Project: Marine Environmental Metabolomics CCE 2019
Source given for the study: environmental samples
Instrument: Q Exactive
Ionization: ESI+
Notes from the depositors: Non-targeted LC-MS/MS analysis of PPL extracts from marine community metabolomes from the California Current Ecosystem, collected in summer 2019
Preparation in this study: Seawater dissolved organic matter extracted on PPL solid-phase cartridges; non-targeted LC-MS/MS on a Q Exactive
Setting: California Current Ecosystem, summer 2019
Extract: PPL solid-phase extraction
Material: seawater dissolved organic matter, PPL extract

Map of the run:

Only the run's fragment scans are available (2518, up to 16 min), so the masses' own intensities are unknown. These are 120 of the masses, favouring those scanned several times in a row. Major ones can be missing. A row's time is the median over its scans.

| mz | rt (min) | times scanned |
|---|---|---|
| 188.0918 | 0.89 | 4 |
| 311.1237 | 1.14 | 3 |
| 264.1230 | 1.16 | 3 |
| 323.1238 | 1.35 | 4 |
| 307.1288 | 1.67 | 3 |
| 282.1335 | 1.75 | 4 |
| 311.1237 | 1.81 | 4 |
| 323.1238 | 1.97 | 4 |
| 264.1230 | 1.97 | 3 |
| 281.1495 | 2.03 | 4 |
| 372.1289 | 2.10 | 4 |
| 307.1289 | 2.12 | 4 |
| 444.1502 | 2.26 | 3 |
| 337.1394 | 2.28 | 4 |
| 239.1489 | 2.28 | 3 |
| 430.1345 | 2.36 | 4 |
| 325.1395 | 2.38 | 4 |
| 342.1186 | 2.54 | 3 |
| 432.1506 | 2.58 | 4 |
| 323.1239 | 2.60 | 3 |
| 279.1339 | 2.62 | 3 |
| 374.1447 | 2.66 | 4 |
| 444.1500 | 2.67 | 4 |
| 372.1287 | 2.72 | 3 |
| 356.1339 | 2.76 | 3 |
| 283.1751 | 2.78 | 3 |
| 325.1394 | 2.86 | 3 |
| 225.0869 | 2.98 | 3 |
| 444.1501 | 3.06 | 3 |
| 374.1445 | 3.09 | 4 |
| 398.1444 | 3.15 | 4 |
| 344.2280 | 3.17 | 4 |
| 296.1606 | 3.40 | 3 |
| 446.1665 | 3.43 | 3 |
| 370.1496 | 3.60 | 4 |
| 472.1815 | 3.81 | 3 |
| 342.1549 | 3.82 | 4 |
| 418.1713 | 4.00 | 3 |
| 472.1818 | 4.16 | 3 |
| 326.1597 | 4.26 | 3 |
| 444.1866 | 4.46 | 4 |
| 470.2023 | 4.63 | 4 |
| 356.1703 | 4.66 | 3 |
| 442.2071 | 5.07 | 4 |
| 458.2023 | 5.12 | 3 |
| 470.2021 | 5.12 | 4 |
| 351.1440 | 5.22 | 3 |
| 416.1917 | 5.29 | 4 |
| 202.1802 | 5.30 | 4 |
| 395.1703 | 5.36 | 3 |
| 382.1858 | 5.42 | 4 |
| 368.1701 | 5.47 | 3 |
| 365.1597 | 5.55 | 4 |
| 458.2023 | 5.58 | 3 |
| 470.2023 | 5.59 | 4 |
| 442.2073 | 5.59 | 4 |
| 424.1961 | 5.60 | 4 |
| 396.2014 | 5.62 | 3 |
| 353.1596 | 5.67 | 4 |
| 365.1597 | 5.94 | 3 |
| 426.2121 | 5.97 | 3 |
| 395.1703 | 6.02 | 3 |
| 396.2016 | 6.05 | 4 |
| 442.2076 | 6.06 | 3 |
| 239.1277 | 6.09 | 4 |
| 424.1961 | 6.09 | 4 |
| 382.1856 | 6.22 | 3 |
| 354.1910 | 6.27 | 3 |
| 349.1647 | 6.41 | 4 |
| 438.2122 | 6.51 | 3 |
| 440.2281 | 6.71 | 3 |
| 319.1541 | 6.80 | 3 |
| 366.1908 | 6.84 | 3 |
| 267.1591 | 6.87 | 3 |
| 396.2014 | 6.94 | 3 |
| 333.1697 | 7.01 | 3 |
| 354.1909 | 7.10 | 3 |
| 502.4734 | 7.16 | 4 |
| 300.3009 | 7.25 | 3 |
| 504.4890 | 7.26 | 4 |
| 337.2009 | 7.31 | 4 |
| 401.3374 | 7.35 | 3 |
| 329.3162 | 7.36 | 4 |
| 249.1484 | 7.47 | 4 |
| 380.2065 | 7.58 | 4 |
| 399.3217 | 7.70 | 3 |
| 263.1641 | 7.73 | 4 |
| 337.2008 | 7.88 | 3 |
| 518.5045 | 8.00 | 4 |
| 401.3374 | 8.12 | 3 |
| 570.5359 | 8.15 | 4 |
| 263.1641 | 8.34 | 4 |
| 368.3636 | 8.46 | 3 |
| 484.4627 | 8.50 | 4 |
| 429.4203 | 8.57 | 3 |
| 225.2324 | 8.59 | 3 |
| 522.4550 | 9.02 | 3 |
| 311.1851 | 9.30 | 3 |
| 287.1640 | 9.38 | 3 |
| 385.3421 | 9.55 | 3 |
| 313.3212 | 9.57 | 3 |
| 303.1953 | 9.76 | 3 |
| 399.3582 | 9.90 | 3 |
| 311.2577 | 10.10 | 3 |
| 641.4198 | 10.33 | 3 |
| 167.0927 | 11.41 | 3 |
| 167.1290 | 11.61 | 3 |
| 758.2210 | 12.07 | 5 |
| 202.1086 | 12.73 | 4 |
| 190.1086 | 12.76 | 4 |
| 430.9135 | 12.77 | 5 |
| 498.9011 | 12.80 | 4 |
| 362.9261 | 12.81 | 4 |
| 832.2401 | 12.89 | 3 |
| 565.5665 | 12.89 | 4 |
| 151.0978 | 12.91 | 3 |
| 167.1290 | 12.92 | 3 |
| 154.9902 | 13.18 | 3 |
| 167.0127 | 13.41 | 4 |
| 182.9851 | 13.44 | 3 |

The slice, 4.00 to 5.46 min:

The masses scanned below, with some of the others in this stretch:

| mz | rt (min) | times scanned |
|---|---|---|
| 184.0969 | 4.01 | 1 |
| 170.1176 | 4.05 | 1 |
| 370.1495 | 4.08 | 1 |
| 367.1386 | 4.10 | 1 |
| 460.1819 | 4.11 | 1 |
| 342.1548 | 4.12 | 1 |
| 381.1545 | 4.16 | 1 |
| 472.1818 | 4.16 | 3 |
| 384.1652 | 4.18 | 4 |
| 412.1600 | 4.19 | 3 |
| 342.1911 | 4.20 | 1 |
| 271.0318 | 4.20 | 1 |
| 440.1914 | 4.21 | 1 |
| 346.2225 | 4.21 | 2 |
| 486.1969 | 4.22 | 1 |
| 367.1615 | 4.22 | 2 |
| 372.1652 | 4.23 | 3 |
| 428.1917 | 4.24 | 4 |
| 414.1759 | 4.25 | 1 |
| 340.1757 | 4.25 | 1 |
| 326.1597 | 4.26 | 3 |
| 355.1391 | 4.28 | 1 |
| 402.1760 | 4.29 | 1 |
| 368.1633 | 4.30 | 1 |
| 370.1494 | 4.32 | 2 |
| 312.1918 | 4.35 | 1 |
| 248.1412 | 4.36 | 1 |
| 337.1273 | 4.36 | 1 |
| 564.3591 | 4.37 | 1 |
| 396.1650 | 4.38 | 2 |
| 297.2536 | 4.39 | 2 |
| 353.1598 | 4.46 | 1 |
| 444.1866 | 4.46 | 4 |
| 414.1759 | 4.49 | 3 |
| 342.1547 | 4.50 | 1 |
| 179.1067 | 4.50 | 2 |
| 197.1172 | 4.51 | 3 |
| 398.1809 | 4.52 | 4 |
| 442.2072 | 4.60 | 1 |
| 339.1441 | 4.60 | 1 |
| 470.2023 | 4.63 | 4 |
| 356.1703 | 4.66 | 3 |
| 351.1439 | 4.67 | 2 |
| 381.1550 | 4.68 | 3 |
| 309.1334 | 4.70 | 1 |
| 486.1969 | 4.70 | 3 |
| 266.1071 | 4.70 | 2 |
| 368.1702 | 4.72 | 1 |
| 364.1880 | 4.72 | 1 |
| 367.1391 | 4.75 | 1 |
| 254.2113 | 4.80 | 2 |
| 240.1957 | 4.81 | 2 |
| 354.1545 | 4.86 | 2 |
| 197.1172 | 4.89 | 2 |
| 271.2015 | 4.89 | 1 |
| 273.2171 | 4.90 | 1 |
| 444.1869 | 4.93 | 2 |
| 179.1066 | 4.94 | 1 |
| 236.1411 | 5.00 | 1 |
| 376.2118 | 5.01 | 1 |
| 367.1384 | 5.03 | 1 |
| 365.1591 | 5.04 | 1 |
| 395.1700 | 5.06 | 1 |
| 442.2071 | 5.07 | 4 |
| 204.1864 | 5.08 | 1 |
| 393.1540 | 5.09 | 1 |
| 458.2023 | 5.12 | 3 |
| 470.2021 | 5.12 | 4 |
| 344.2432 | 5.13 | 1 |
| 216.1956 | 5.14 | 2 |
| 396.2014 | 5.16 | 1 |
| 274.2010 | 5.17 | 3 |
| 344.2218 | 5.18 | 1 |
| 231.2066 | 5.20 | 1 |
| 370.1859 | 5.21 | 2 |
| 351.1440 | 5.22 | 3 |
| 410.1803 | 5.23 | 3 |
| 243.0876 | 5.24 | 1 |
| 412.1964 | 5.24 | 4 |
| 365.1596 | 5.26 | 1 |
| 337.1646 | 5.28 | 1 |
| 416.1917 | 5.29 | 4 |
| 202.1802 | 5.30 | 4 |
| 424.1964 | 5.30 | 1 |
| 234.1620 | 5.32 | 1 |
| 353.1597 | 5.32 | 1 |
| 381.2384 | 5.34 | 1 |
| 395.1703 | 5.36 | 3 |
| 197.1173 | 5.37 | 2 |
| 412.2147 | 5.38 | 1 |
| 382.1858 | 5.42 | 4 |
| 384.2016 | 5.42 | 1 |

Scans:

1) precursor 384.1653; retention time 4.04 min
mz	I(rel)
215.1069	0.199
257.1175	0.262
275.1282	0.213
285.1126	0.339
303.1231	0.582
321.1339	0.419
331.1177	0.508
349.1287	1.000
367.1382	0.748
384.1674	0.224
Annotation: Ion C18H26NO8+, likely [M+NH4]+ of C18H22O8; structure open. Estimated probability 0.97.
Annotated peaks: 384.1674 C18H26NO8+ precursor; 349.1287 C18H21O7+ loss of H2O + NH3; 331.1177 C18H19O6+ loss of 2 H2O + NH3; 321.1339 C17H21O6+ loss of CH5NO2; 303.1231 C17H19O5+; 285.1126 C17H17O4+; 275.1282 C16H19O4+; 257.1175 C16H17O3+; 215.1069 C14H15O2+

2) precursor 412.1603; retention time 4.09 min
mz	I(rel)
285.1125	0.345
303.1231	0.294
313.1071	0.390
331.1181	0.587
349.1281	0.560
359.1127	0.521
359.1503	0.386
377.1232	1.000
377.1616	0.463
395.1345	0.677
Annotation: Ion C19H26NO9+, likely [M+NH4]+ of C19H22O9; structure open. Estimated probability 0.91.
Annotated peaks: 395.1345 C19H23O9+ loss of NH3; 377.1232 C19H21O8+ loss of H2O + NH3; 359.1127 C19H19O7+ loss of 2 H2O + NH3; 331.1181 C18H19O6+; 313.1071 C18H17O5+; 303.1231 C17H19O5+; 285.1125 C17H17O4+

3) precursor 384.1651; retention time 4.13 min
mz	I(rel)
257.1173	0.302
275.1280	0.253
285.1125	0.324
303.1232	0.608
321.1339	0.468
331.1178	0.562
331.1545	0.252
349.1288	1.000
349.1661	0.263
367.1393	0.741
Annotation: Composition C18H26NO8+; not identified further. Estimated probability 1.00.
Annotated peaks: 367.1393 C18H23O8+ loss of NH3; 349.1288 C18H21O7+ loss of H2O + NH3; 331.1178 C18H19O6+ loss of 2 H2O + NH3; 321.1339 C17H21O6+ loss of CH5NO2; 303.1232 C17H19O5+; 285.1125 C17H17O4+; 275.1280 C16H19O4+; 257.1173 C16H17O3+

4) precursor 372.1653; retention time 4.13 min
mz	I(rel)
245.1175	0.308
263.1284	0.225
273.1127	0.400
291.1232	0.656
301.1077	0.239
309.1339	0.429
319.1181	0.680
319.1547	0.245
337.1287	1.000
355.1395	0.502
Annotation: Ion C17H26NO8+, likely [M+NH4]+ of C17H22O8; structure open. Estimated probability 0.97.
Annotated peaks: 355.1395 C17H23O8+ loss of NH3; 337.1287 C17H21O7+ loss of H2O + NH3; 319.1181 C17H19O6+ loss of 2 H2O + NH3; 309.1339 C16H21O6+ loss of CH5NO2; 301.1077 C17H17O5+; 291.1232 C16H19O5+; 273.1127 C16H17O4+; 263.1284 C15H19O4+; 245.1175 C15H17O3+

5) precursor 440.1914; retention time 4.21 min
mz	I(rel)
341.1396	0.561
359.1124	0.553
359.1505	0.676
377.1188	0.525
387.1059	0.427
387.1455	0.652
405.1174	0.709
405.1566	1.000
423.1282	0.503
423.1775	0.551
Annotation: Ion C21H30NO9+, likely [M+NH4]+ of C21H26O9; structure open. Estimated probability 0.92.
Annotated peaks: 405.1566 C21H25O8+ loss of H2O + NH3; 387.1455 C21H23O7+ loss of 2 H2O + NH3; 359.1505 C20H23O6+; 341.1396 C20H21O5+

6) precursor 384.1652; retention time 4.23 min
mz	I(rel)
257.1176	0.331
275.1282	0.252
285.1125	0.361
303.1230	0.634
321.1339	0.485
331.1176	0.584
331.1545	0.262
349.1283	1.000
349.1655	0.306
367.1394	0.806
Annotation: Composition C18H26NO8+; not identified further. Estimated probability 1.00.
Annotated peaks: 367.1394 C18H23O8+ loss of NH3; 349.1283 C18H21O7+ loss of H2O + NH3; 321.1339 C17H21O6+ loss of CH5NO2; 303.1230 C17H19O5+; 285.1125 C17H17O4+; 275.1282 C16H19O4+; 257.1176 C16H17O3+

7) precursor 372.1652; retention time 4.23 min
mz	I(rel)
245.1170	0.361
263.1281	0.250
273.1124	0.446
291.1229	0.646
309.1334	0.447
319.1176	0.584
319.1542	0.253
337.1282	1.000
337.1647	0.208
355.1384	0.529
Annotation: Ion C17H26NO8+, likely [M+NH4]+ of C17H22O8; structure open. Estimated probability 0.97.
Annotated peaks: 337.1282 C17H21O7+ loss of H2O + NH3; 309.1334 C16H21O6+ loss of CH5NO2; 291.1229 C16H19O5+; 273.1124 C16H17O4+; 263.1281 C15H19O4+; 245.1170 C15H17O3+

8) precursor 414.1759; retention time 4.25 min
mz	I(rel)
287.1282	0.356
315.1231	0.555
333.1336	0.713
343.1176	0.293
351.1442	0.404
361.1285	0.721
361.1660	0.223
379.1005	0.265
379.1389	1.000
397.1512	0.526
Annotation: Ion C19H28NO9+, likely [M+NH4]+ of C19H24O9; structure open. Estimated probability 0.99.
Annotated peaks: 397.1512 C19H25O9+ loss of NH3; 379.1389 C19H23O8+ loss of H2O + NH3; 361.1285 C19H21O7+ loss of 2 H2O + NH3; 351.1442 C18H23O7+ loss of CH5NO2; 333.1336 C18H21O6+; 315.1231 C18H19O5+; 287.1282 C17H19O4+

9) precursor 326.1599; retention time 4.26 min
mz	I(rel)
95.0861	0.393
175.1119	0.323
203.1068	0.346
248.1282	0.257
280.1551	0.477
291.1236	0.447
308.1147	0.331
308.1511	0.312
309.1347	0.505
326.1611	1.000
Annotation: Composition C16H24NO6+; not identified further. Estimated probability 1.00.
Annotated peaks: 326.1611 C16H24NO6+ precursor; 309.1347 C16H21O6+ loss of NH3; 308.1511 C16H22NO5+ loss of H2O; 291.1236 C16H19O5+ loss of H2O + NH3; 280.1551 C15H22NO4+ loss of CH2O2; 248.1282 C14H18NO3+ loss of C2H6O3; 203.1068 C13H15O2+; 175.1119 C12H15O+; 95.0861 C7H11+

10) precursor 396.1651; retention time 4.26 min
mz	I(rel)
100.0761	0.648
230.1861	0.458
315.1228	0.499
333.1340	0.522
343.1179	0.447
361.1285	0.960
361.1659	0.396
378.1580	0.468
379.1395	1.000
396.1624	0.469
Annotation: Composition C19H26NO8+; not identified further. Estimated probability 0.99.
Annotated peaks: 396.1624 C19H26NO8+ precursor; 379.1395 C19H23O8+ loss of NH3; 361.1285 C19H21O7+ loss of H2O + NH3; 343.1179 C19H19O6+ loss of 2 H2O + NH3; 333.1340 C18H21O6+ loss of CH5NO2; 315.1228 C18H19O5+

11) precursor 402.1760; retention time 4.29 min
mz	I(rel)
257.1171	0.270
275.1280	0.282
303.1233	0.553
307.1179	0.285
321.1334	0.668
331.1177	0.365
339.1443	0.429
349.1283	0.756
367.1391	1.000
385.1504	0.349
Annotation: Ion C18H28NO9+, likely [M+NH4]+ of C18H24O9; structure open. Estimated probability 0.98.
Annotated peaks: 385.1504 C18H25O9+ loss of NH3; 367.1391 C18H23O8+ loss of H2O + NH3; 349.1283 C18H21O7+ loss of 2 H2O + NH3; 339.1443 C17H23O7+ loss of CH5NO2; 331.1177 C18H19O6+; 321.1334 C17H21O6+; 307.1179 C16H19O6+; 303.1233 C17H19O5+; 275.1280 C16H19O4+; 257.1171 C16H17O3+

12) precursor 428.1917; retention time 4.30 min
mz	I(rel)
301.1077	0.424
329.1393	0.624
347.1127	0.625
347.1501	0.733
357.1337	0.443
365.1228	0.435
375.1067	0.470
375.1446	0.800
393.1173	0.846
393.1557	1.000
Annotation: Ion C20H30NO9+, likely [M+NH4]+ of C20H26O9; structure open. Estimated probability 0.97.
Annotated peaks: 393.1557 C20H25O8+ loss of H2O + NH3; 375.1446 C20H23O7+ loss of 2 H2O + NH3; 357.1337 C20H21O6+; 347.1501 C19H23O6+; 347.1127 C18H19O7+; 329.1393 C19H21O5+; 301.1077 C17H17O5+

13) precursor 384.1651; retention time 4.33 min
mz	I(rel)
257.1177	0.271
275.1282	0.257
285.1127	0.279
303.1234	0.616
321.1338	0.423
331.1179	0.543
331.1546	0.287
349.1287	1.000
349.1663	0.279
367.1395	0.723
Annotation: Ion C18H26NO8+, likely [M+NH4]+ of C18H22O8; structure open. Estimated probability 0.97.
Annotated peaks: 367.1395 C18H23O8+ loss of NH3; 349.1287 C18H21O7+ loss of H2O + NH3; 331.1179 C18H19O6+ loss of 2 H2O + NH3; 321.1338 C17H21O6+ loss of CH5NO2; 303.1234 C17H19O5+; 285.1127 C17H17O4+; 275.1282 C16H19O4+; 257.1177 C16H17O3+

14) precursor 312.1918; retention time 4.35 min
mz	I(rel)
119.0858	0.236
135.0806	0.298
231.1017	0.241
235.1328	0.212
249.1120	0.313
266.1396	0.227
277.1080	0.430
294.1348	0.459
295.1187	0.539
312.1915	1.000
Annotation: Tentative composition C15H26N3O4+. This spectrum alone may not be enough to confirm it. Estimated probability 0.70.
Possible structures for C15H25N3O4 [M+H]+ (probability): Val-pro-pro, CC(C)C(N)C(=O)N1CCCC1C(=O)N1CCCC1C(=O)O 0.11; Pro-Val-Pro, CC(C)C(NC(=O)C1CCCN1)C(=O)N1CCCC1C(=O)O 0.08; other 0.81
Annotated peaks: 312.1915 C15H26N3O4+ precursor; 266.1396 C14H20NO4+ loss of CH6N2; 235.1328 C14H19O3+ loss of CH7N3O; 135.0806 C9H11O+; 119.0858 C9H11+

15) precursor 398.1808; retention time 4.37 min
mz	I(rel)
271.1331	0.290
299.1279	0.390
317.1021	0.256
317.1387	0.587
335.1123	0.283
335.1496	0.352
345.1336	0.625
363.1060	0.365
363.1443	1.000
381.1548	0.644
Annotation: Ion C19H28NO8+, likely [M+NH4]+ of C19H24O8; structure open. Estimated probability 0.99.
Annotated peaks: 381.1548 C19H25O8+ loss of NH3; 363.1443 C19H23O7+ loss of H2O + NH3; 345.1336 C19H21O6+ loss of 2 H2O + NH3; 335.1496 C18H23O6+ loss of CH5NO2; 317.1387 C18H21O5+; 317.1021 C17H17O6+; 299.1279 C18H19O4+; 271.1331 C17H19O3+

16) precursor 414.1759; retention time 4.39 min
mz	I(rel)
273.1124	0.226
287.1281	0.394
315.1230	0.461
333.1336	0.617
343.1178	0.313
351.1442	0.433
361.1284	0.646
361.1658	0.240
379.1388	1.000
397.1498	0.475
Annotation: Ion C19H28NO9+, likely [M+NH4]+ of C19H24O9; structure open. Estimated probability 0.99.
Annotated peaks: 397.1498 C19H25O9+ loss of NH3; 379.1388 C19H23O8+ loss of H2O + NH3; 361.1284 C19H21O7+ loss of 2 H2O + NH3; 351.1442 C18H23O7+ loss of CH5NO2; 343.1178 C19H19O6+; 333.1336 C18H21O6+; 315.1230 C18H19O5+; 287.1281 C17H19O4+; 273.1124 C16H17O4+

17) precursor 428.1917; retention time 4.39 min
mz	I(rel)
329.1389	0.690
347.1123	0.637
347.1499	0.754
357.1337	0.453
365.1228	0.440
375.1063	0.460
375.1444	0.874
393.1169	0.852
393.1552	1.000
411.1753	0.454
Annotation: Ion C20H30NO9+, likely [M+NH4]+ of C20H26O9; structure open. Estimated probability 0.98.
Annotated peaks: 393.1552 C20H25O8+ loss of H2O + NH3; 375.1444 C20H23O7+ loss of 2 H2O + NH3; 357.1337 C20H21O6+; 347.1499 C19H23O6+; 329.1389 C19H21O5+

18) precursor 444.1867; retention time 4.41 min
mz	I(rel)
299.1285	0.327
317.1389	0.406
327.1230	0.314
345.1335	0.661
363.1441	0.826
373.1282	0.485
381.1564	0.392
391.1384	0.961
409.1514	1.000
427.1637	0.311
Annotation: Ion C20H30NO10+, likely [M+NH4]+ of C20H26O10; structure open. Estimated probability 0.97.
Annotated peaks: 409.1514 C20H25O9+ loss of H2O + NH3; 381.1564 C19H25O8+ loss of CH5NO2; 373.1282 C20H21O7+; 363.1441 C19H23O7+; 345.1335 C19H21O6+; 327.1230 C19H19O5+; 317.1389 C18H21O5+; 299.1285 C18H19O4+

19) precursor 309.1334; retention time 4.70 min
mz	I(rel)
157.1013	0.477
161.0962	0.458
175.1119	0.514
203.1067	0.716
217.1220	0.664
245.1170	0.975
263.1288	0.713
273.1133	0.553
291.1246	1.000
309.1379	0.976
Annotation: Neutral losses: H2O to 291.1246, 2 H2O to 273.1133, CH2O2 to 263.1288, CH2O2 + H2O to 245.1170. Small ions: 161.0962 C11H13O+, 157.1013 C12H13+.

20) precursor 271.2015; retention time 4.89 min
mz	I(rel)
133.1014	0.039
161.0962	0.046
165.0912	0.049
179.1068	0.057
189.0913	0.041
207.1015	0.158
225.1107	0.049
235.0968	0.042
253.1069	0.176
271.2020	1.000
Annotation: Unknown.

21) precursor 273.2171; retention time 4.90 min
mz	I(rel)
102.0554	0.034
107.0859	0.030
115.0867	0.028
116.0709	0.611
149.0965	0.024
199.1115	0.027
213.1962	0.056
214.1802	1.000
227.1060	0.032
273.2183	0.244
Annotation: Ion C14H29N2O3+, likely [M+H]+ of C14H28N2O3; structure open. Estimated probability 0.89.
Annotated peaks: 273.2183 C14H29N2O3+ precursor; 214.1802 C12H24NO2+ loss of C2H5NO; 213.1962 C12H25N2O+ loss of C2H4O2; 116.0709 C5H10NO2+

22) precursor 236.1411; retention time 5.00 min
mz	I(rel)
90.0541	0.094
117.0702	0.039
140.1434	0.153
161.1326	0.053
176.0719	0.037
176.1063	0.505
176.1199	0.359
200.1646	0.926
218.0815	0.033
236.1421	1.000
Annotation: Tentative composition C11H23ClNO2+. This spectrum alone may not be enough to confirm it. Estimated probability 0.81.
Annotated peaks: 236.1421 C11H23ClNO2+ precursor; 200.1646 C11H22NO2+ loss of HCl; 176.1199 C9H19ClN+ loss of C2H4O2; 140.1434 C9H18N+ loss of C2H5ClO2

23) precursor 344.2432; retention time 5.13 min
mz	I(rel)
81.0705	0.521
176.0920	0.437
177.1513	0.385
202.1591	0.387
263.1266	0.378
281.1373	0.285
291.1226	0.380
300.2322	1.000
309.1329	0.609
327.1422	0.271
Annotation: Tentative composition C18H34NO5+. Another ion of the same compound would help confirm this.

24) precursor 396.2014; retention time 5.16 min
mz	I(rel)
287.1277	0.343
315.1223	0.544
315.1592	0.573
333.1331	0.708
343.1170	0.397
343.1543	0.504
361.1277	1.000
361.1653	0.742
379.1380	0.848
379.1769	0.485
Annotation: Ion C20H30NO7+, likely [M+NH4]+ of C20H26O7; structure open. Estimated probability 0.97.
Annotated peaks: 379.1769 C20H27O7+ loss of NH3; 361.1653 C20H25O6+ loss of H2O + NH3; 343.1543 C20H23O5+ loss of 2 H2O + NH3; 315.1592 C19H23O4+; 287.1277 C17H19O4+

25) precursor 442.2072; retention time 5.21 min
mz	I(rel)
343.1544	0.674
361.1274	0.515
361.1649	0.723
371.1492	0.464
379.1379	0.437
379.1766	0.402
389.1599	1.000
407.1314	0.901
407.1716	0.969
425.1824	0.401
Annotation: Ion C21H32NO9+, likely [M+NH4]+ of C21H28O9; structure open. Estimated probability 0.97.
Annotated peaks: 425.1824 C21H29O9+ loss of NH3; 407.1716 C21H27O8+ loss of H2O + NH3; 389.1599 C21H25O7+ loss of 2 H2O + NH3; 379.1766 C20H27O7+ loss of CH5NO2; 371.1492 C21H23O6+; 361.1649 C20H25O6+; 343.1544 C20H23O5+

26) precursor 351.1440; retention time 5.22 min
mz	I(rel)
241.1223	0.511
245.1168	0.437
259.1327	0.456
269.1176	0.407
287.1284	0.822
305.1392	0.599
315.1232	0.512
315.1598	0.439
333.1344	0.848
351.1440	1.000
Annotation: Composition C18H23O7+; not identified further. Estimated probability 1.00.
Annotated peaks: 351.1440 C18H23O7+ precursor; 333.1344 C18H21O6+ loss of H2O; 315.1232 C18H19O5+ loss of 2 H2O; 305.1392 C17H21O5+ loss of CH2O2; 287.1284 C17H19O4+ loss of CH2O2 + H2O; 269.1176 C17H17O3+; 241.1223 C16H17O2+

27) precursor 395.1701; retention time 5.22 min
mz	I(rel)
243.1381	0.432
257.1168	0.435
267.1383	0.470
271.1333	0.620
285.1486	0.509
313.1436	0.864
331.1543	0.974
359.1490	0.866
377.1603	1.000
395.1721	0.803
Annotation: Composition C20H27O8+; not identified further. Estimated probability 1.00. Likely class: Prenol lipids.
Annotated peaks: 395.1721 C20H27O8+ precursor; 377.1603 C20H25O7+ loss of H2O; 359.1490 C20H23O6+ loss of 2 H2O; 331.1543 C19H23O5+ loss of CH2O2 + H2O; 313.1436 C19H21O4+; 285.1486 C18H21O3+; 271.1333 C17H19O3+; 267.1383 C18H19O2+; 243.1381 C16H19O2+

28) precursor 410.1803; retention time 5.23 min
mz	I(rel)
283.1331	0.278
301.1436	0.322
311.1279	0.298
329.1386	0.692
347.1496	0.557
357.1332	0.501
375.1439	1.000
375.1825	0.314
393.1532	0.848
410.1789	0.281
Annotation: Ion C20H28NO8+, likely [M+NH4]+ of C20H24O8; structure open. Estimated probability 0.97.
Annotated peaks: 410.1789 C20H28NO8+ precursor; 375.1439 C20H23O7+ loss of H2O + NH3; 347.1496 C19H23O6+ loss of CH5NO2; 329.1386 C19H21O5+; 311.1279 C19H19O4+; 301.1436 C18H21O4+; 283.1331 C18H19O3+

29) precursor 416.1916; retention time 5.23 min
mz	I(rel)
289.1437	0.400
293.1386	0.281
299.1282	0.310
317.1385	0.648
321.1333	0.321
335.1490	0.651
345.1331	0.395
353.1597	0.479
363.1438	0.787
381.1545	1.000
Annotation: Ion C19H30NO9+, likely [M+NH4]+ of C19H26O9; structure open. Estimated probability 0.90.
Annotated peaks: 381.1545 C19H25O8+ loss of H2O + NH3; 353.1597 C18H25O7+ loss of CH5NO2; 335.1490 C18H23O6+; 321.1333 C17H21O6+; 317.1385 C18H21O5+; 299.1282 C18H19O4+; 293.1386 C16H21O5+; 289.1437 C17H21O4+

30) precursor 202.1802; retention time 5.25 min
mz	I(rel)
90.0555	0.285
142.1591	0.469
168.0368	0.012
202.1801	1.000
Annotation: Ion C11H24NO2+, likely [M+H]+ of C11H23NO2; structure open. Estimated probability 0.92. Likely class: Carboxylic acids and derivatives.
Annotated peaks: 202.1801 C11H24NO2+ precursor; 142.1591 C9H20N+ loss of C2H4O2; 90.0555 C3H8NO2+

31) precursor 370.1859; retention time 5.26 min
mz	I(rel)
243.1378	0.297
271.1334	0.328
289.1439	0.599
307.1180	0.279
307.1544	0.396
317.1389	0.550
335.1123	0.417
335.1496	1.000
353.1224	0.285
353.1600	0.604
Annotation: Ion C18H28NO7+, likely [M+NH4]+ of C18H24O7; structure open. Estimated probability 0.99.
Annotated peaks: 353.1600 C18H25O7+ loss of NH3; 335.1496 C18H23O6+ loss of H2O + NH3; 317.1389 C18H21O5+ loss of 2 H2O + NH3; 307.1544 C17H23O5+ loss of CH5NO2; 307.1180 C16H19O6+; 289.1439 C17H21O4+; 271.1334 C17H19O3+; 243.1378 C16H19O2+

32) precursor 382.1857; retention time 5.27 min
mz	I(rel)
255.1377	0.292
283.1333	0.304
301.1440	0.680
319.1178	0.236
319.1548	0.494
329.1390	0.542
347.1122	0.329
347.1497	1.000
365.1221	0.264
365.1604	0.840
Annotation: Ion C19H28NO7+, likely [M+NH4]+ of C19H24O7; structure open. Estimated probability 0.97.
Annotated peaks: 365.1604 C19H25O7+ loss of NH3; 347.1497 C19H23O6+ loss of H2O + NH3; 329.1390 C19H21O5+ loss of 2 H2O + NH3; 319.1548 C18H23O5+ loss of CH5NO2; 319.1178 C17H19O6+; 301.1440 C18H21O4+; 283.1333 C18H19O3+

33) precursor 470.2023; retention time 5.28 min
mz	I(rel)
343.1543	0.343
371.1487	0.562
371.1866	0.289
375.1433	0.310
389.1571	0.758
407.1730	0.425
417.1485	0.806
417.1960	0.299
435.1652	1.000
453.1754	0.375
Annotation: Ion C22H32NO10+, likely [M+NH4]+ of C22H28O10; structure open. Estimated probability 0.94.
Annotated peaks: 435.1652 C22H27O9+ loss of H2O + NH3; 343.1543 C20H23O5+

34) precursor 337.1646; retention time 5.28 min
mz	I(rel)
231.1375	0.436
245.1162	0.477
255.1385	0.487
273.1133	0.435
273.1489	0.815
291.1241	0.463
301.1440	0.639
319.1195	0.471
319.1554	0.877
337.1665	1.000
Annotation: Composition C18H25O6+; not identified further. Estimated probability 1.00.
Annotated peaks: 337.1665 C18H25O6+ precursor; 319.1554 C18H23O5+ loss of H2O; 301.1440 C18H21O4+ loss of 2 H2O; 291.1241 C16H19O5+ loss of C2H6O; 273.1489 C17H21O3+ loss of CH2O2 + H2O; 273.1133 C16H17O4+; 255.1385 C17H19O2+

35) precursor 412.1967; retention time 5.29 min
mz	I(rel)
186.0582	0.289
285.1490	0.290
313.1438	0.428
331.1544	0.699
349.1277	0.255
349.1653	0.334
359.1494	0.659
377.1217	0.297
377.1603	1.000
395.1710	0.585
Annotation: Ion C20H30NO8+, likely [M+NH4]+ of C20H26O8; structure open. Estimated probability 0.95.
Annotated peaks: 395.1710 C20H27O8+ loss of NH3; 377.1603 C20H25O7+ loss of H2O + NH3; 359.1494 C20H23O6+ loss of 2 H2O + NH3; 349.1653 C19H25O6+ loss of CH5NO2; 331.1544 C19H23O5+; 313.1438 C19H21O4+; 285.1490 C18H21O3+

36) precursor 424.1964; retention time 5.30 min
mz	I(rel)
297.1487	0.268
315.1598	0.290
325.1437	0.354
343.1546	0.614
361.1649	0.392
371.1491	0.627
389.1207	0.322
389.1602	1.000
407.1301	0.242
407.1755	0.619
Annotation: Ion C21H30NO8+, likely [M+NH4]+ of C21H26O8; structure open. Estimated probability 0.94.
Annotated peaks: 389.1602 C21H25O7+ loss of H2O + NH3; 371.1491 C21H23O6+ loss of 2 H2O + NH3; 361.1649 C20H25O6+ loss of CH5NO2; 343.1546 C20H23O5+; 325.1437 C20H21O4+; 315.1598 C19H23O4+; 297.1487 C19H21O3+

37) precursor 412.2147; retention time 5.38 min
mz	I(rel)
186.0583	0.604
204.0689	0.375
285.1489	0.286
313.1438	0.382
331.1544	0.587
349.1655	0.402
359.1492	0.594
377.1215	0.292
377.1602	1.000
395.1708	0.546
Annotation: No confident match or formula.

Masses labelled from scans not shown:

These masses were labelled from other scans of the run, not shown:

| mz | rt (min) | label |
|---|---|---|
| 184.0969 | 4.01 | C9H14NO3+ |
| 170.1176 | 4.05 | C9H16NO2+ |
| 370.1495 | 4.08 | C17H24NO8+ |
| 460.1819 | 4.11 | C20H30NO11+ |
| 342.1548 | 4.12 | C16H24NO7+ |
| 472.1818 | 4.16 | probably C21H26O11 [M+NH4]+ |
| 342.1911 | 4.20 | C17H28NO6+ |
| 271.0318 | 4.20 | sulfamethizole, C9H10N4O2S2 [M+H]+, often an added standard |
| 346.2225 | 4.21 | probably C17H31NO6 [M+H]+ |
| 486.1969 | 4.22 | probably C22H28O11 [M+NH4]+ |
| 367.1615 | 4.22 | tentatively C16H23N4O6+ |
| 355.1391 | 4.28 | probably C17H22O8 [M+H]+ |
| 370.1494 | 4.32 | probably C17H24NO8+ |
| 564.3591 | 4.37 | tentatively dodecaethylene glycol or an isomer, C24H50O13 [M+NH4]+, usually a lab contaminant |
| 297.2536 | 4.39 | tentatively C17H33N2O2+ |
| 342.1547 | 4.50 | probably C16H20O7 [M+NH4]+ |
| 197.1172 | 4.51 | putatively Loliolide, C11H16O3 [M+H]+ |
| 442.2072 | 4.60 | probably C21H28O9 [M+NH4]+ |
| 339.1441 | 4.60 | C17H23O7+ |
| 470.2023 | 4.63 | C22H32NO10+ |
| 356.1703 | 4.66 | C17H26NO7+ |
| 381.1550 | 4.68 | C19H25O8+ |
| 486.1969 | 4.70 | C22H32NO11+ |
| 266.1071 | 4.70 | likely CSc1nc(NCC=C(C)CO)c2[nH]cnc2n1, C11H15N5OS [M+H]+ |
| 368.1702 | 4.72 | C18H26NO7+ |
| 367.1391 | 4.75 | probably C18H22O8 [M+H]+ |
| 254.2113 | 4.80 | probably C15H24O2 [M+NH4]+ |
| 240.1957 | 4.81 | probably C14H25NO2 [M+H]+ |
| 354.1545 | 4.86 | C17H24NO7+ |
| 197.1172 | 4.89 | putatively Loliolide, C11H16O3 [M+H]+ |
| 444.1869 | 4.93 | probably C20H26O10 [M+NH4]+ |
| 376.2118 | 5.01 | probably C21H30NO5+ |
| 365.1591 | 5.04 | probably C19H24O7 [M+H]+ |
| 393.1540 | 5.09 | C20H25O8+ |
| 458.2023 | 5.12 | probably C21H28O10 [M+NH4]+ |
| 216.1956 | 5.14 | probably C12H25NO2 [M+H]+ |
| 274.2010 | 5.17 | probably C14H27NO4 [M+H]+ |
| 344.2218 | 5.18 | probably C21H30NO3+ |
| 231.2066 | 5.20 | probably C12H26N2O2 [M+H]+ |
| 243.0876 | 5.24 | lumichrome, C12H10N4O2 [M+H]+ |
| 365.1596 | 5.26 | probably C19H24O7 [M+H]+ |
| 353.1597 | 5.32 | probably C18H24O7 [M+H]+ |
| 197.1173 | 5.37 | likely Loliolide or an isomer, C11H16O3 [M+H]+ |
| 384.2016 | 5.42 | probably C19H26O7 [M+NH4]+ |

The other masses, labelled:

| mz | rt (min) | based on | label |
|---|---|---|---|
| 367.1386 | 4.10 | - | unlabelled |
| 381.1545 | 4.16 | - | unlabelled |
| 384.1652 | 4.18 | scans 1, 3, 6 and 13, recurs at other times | probably C18H22O8 [M+NH4]+ (perhaps background, or a peak's tail) |
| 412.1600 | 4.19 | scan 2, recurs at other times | probably C19H22O9 [M+NH4]+ (perhaps background, or a peak's tail) |
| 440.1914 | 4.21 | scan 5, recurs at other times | probably C21H26O9 [M+NH4]+ (perhaps background, or a peak's tail) |
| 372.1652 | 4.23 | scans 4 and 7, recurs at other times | probably C17H22O8 [M+NH4]+ (perhaps background, or a peak's tail) |
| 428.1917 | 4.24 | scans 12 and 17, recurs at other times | probably C20H26O9 [M+NH4]+ (perhaps background, or a peak's tail) |
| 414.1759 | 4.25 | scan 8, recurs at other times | probably C19H24O9 [M+NH4]+ (perhaps background, or a peak's tail) |
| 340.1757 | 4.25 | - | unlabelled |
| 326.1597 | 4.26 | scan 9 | C16H24NO6+ |
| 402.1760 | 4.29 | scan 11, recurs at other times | probably C18H24O9 [M+NH4]+ (perhaps background, or a peak's tail) |
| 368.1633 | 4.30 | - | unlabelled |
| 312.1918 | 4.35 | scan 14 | tentatively C15H26N3O4+ |
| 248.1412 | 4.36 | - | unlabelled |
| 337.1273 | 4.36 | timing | probably [M+H-H2O]+ of the molecule that gives 355.1391 (C17H22O8) |
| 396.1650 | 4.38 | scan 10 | C19H26NO8+ |
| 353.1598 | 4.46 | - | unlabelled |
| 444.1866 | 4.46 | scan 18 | probably C20H26O10 [M+NH4]+ |
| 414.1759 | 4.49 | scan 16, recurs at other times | probably C19H24O9 [M+NH4]+ (perhaps background, or a peak's tail) |
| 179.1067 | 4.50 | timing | probably [M+H-H2O]+ of the molecule that gives 197.1172 (putatively Loliolide) |
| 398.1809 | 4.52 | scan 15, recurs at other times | probably C19H24O8 [M+NH4]+ (perhaps background, or a peak's tail) |
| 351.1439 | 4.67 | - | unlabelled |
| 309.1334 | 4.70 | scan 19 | unlabelled |
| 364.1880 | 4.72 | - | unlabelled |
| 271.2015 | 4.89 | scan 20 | unlabelled |
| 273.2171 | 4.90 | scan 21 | probably C14H28N2O3 [M+H]+ |
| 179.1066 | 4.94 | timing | probably [M+H-H2O]+ of the molecule that gives 197.1172 (putatively Loliolide) |
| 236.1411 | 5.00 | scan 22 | tentatively C11H23ClNO2+ |
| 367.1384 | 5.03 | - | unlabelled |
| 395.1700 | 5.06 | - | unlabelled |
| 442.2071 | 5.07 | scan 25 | probably C21H28O9 [M+NH4]+ |
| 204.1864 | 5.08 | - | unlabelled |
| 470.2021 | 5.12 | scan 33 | probably C22H28O10 [M+NH4]+ |
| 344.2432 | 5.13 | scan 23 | tentatively C18H34NO5+ |
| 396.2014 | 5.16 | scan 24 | probably C20H26O7 [M+NH4]+ |
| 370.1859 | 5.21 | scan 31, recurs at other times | probably C18H24O7 [M+NH4]+ (perhaps background, or a peak's tail) |
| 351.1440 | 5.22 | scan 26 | C18H23O7+ |
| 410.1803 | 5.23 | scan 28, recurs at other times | probably C20H24O8 [M+NH4]+ (perhaps background, or a peak's tail) |
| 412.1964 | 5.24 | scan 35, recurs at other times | probably C20H26O8 [M+NH4]+ (perhaps background, or a peak's tail) |
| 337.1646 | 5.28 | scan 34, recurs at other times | C18H25O6+ (perhaps background, or a peak's tail) |
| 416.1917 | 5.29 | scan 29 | probably C19H26O9 [M+NH4]+ |
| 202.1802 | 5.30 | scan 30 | probably C11H23NO2 [M+H]+ |
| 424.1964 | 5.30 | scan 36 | probably C21H26O8 [M+NH4]+ |
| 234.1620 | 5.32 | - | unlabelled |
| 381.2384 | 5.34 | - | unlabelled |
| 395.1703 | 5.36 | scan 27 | C20H27O8+ |
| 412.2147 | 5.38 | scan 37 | unlabelled |
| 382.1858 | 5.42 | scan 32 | probably C19H24O7 [M+NH4]+ |

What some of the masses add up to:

- At 4.28 min, 2 masses probably come from one molecule, C17H22O8: 355.1391 [M+H]+ and 337.1273 [M+H-H2O]+.
- At 4.51 min, 2 masses probably come from one molecule, putatively Loliolide (C11H16O3): 197.1172 [M+H]+ and 179.1067 [M+H-H2O]+.
- At 4.89 min, 2 masses probably come from one molecule, putatively Loliolide (C11H16O3): 197.1172 [M+H]+ and 179.1066 [M+H-H2O]+.